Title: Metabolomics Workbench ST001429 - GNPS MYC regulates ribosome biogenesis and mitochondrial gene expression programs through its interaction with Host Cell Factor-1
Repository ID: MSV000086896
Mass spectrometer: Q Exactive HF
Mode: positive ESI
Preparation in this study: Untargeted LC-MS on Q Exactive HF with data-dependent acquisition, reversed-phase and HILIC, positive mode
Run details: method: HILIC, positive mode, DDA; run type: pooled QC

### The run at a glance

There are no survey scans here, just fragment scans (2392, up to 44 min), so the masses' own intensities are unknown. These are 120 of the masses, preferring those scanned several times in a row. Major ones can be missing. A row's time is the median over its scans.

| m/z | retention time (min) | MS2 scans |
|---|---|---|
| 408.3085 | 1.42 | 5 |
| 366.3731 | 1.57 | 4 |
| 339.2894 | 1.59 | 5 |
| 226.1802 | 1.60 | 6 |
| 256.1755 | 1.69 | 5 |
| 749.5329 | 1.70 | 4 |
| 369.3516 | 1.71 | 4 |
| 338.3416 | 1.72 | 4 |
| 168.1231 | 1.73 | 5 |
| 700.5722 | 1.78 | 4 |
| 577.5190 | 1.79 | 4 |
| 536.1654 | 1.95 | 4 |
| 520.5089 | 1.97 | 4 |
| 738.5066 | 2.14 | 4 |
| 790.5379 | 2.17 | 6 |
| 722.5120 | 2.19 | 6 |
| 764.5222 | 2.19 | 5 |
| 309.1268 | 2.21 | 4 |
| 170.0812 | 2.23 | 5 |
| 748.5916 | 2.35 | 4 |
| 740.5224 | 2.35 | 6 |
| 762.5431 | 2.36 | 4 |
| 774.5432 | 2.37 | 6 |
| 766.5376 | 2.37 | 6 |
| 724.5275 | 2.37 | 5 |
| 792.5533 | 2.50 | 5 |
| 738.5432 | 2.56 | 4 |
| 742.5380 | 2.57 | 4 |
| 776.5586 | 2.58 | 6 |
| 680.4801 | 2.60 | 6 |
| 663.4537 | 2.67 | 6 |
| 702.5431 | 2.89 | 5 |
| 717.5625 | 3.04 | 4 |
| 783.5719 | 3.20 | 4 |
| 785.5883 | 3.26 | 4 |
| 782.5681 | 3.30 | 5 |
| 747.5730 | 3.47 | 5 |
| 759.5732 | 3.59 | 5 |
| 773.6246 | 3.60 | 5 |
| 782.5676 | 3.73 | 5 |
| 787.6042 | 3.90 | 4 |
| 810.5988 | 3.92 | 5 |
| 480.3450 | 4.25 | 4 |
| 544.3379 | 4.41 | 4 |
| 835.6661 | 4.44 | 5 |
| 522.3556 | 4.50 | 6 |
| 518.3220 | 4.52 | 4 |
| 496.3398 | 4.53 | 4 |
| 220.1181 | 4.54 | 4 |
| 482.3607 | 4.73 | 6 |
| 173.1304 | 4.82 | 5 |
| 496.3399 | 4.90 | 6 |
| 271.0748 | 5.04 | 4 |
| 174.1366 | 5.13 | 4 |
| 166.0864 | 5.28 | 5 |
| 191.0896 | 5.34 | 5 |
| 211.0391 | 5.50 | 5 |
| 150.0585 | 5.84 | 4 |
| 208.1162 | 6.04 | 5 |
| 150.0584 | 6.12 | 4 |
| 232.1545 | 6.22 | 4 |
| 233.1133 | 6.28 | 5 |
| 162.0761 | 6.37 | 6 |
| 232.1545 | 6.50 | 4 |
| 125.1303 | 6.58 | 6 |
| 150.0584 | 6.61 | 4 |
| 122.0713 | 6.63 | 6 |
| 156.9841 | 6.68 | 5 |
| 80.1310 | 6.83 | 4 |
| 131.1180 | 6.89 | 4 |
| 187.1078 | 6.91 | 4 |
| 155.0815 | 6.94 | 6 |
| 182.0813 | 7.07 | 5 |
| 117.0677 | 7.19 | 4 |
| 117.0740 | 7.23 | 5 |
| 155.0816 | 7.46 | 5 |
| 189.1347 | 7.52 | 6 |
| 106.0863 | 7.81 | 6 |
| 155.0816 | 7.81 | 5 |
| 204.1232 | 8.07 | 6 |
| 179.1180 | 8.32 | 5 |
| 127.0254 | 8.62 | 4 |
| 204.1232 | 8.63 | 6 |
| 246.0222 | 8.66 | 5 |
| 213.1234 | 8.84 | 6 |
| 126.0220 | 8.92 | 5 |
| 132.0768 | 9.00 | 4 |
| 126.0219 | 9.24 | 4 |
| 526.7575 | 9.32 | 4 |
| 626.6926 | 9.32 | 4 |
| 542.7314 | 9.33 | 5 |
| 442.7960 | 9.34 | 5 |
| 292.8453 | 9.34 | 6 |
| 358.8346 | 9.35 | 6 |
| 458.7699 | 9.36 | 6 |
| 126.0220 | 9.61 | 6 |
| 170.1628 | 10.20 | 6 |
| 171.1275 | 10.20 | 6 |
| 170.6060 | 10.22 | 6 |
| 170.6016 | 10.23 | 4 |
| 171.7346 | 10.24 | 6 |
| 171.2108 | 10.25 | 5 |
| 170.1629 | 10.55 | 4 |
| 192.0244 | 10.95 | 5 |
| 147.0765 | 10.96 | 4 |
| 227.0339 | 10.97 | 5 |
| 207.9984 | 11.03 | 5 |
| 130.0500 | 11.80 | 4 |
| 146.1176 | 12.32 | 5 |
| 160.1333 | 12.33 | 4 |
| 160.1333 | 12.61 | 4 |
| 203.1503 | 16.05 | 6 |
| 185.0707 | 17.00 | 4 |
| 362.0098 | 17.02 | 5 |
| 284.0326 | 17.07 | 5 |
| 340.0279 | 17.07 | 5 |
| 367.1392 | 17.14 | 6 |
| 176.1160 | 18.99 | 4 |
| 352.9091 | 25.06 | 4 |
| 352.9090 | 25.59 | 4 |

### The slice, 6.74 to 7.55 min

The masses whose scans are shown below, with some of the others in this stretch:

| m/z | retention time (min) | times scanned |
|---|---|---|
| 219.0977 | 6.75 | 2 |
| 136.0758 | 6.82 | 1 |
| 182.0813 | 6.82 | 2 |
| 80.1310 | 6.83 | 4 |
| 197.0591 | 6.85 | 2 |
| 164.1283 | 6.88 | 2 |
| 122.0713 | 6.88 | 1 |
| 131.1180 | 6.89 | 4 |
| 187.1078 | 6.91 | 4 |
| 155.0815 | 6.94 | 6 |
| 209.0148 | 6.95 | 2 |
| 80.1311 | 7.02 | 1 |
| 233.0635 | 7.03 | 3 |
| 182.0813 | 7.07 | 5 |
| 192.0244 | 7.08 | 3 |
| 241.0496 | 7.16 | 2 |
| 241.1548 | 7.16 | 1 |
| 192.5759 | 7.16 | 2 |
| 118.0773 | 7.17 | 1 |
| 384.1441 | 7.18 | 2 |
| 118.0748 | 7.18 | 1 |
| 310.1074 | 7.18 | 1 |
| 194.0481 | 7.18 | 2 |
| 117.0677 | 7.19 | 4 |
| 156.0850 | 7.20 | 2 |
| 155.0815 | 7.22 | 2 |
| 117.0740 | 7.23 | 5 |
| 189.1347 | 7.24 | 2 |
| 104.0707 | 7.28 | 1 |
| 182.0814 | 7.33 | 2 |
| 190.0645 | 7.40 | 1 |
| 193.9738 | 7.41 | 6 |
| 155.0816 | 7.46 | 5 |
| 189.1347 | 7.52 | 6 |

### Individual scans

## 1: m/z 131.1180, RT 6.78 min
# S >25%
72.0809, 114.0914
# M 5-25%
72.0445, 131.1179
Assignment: [M+H]+ of N-acetylputrescine (C6H14N2O); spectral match. CC(=O)NCCCCN. Class: Carboximidic acids and derivatives.
Assigned peaks: 72.0445 C3H6NO+ | 72.0809 C4H10N+ from *CCCCN | 114.0914 C6H12NO+ | 131.1179 C6H15N2O+ precursor

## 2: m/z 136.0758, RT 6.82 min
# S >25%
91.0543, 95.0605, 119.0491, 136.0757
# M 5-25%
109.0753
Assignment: Ion formula C8H10NO+; adduct and structure open. May be an in-source fragment.

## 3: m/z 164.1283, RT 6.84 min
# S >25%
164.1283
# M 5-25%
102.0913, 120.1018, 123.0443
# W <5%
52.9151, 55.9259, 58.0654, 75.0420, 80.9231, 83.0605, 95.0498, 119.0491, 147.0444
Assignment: Ion formula probably C7H18NO3+.

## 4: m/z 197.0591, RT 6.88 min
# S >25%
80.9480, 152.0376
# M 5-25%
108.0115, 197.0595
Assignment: Ion C5H13N2O4S+, likely [M+H]+ of C5H12N2O4S; structure open. Confidence 0.73.
Assigned peaks: 108.0115 C2H6NO2S+ | 152.0376 C4H10NO3S+ | 197.0595 C5H13N2O4S+ precursor

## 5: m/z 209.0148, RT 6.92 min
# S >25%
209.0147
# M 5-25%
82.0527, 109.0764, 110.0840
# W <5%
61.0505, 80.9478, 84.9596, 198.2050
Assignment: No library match. Formula candidates: C7H10KN2OS+, score 0.12.

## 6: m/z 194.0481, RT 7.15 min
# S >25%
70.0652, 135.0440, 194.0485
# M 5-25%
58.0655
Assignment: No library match. No formula scored well. Fragments with one fitting formula: 70.0652 C4H8N+, 58.0655 C3H8N+.

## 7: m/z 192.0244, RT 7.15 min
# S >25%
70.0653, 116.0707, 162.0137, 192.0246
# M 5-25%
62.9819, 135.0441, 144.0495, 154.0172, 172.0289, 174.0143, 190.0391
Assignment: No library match. Formula candidates: C6H11NO2PS+, score 0.29. Precursor loses CH2O to 162.0137, C5H7NO3 to 62.9819.

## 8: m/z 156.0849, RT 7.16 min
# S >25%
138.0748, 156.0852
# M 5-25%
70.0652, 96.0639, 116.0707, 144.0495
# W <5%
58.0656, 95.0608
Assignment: Ion formula C7H11N2O2+; adduct and structure open. What was isolated is the M+1 isotope of that ion.

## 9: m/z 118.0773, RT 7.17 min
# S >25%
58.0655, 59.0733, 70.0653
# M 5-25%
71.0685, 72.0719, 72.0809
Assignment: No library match. No formula scored well. Precursor loses CH2O2 to 72.0719.

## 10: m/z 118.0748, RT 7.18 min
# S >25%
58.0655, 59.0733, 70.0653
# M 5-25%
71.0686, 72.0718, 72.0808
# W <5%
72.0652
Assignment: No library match. No formula scored well. Fragments with one fitting formula: 72.0808 C4H10N+, 70.0653 C4H8N+, 58.0655 C3H8N+.

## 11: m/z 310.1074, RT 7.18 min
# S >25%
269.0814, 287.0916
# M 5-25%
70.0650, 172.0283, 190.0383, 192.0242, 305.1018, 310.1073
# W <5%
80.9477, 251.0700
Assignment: Likely metal adduct ion. Confidence 0.55.

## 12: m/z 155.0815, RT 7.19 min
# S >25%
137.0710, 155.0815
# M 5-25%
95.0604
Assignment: Ion C7H11N2O2+, likely [M+H]+ of C7H10N2O2; structure open. Confidence 1.00.
Assigned peaks: 95.0604 C5H7N2+ | 137.0710 C7H9N2O+ | 155.0815 C7H11N2O2+ precursor

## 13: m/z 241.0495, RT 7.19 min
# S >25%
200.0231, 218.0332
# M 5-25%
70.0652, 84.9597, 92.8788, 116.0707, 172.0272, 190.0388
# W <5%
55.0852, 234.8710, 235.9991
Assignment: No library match. No formula scored well. Fragments with one fitting formula: 116.0707 C5H10NO2+, 70.0652 C4H8N+.

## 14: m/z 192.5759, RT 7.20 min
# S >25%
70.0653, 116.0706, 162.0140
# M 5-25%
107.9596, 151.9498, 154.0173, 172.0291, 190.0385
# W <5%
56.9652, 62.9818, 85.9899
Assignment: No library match. No formula scored well.

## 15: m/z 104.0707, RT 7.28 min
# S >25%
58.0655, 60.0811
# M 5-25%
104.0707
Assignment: Ion C4H10NO2+, likely [M+H]+ of C4H9NO2; structure open. Confidence 0.98.
Assigned peaks: 58.0655 C3H8N+ | 60.0811 C3H10N+ | 104.0707 C4H10NO2+ precursor
Possible structures for C4H9NO2 [M+H]+ (probability): N-Ethylglycine, CCNCC(=O)O, p=0.26 | Dimethylglycine, CN(C)CC(=O)O, p=0.08 | propylcarbamic acid, CCCNC(=O)O, p=0.06 | not listed, p=0.60

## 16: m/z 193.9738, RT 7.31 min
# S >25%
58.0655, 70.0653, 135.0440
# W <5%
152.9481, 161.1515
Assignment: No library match. No formula scored well.

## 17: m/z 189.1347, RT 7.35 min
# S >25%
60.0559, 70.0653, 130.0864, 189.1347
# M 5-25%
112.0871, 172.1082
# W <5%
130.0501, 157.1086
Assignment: [M+H]+, C7H16N4O2, COC(=O)C(N)CCCN=C(N)N, Arginine methyl ester [level 2].
Assigned peaks: 70.0653 C4H8N+ | 112.0871 C5H10N3+ | 130.0864 C6H12NO2+ from *CCCC(N)C(=O)OC | 157.1086 C6H13N4O+ | 172.1082 C7H14N3O2+ | 189.1347 C7H17N4O2+ precursor

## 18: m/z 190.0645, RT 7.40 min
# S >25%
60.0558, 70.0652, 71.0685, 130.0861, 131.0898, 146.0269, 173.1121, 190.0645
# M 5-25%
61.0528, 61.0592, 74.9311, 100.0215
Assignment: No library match. No formula scored well. Fragments with one fitting formula: 130.0861 C6H12NO2+, 70.0652 C4H8N+.

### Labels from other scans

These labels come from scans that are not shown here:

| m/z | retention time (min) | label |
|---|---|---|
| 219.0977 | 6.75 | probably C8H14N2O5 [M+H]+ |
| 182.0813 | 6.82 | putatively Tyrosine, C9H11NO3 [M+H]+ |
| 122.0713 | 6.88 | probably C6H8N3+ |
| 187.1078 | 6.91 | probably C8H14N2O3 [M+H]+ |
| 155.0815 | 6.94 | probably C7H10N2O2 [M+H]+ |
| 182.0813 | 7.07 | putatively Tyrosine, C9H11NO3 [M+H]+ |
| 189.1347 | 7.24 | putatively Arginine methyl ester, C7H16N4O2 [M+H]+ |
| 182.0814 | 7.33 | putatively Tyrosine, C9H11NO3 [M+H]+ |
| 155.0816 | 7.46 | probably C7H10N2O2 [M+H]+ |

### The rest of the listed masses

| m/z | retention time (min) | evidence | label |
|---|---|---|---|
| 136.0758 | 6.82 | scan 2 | probably C8H10NO+ |
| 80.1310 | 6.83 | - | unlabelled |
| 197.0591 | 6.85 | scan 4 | probably C5H12N2O4S [M+H]+ |
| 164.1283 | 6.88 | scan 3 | tentatively C7H18NO3+ |
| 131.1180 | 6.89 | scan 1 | putatively N-acetylputrescine, C6H14N2O [M+H]+ |
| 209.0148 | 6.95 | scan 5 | unlabelled |
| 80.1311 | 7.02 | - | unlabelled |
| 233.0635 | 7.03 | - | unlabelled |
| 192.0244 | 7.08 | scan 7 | unlabelled |
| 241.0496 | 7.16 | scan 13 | unlabelled |
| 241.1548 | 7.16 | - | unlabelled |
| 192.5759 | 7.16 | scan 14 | unlabelled |
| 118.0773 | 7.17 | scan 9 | unlabelled |
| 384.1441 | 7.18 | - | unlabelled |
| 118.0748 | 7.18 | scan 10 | unlabelled |
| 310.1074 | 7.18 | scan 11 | probably a metal adduct ion |
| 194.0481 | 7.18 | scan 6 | unlabelled |
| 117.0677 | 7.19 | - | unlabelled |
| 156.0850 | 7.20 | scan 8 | perhaps an isotope peak of C7H11N2O2+ |
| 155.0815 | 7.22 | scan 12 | probably C7H10N2O2 [M+H]+ |
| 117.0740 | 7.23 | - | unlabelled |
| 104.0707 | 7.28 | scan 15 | probably C4H9NO2 [M+H]+ |
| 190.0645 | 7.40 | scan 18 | unlabelled |
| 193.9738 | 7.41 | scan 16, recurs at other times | unlabelled (perhaps background, or a peak's tail) |
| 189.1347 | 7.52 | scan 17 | putatively Arginine methyl ester, C7H16N4O2 [M+H]+ |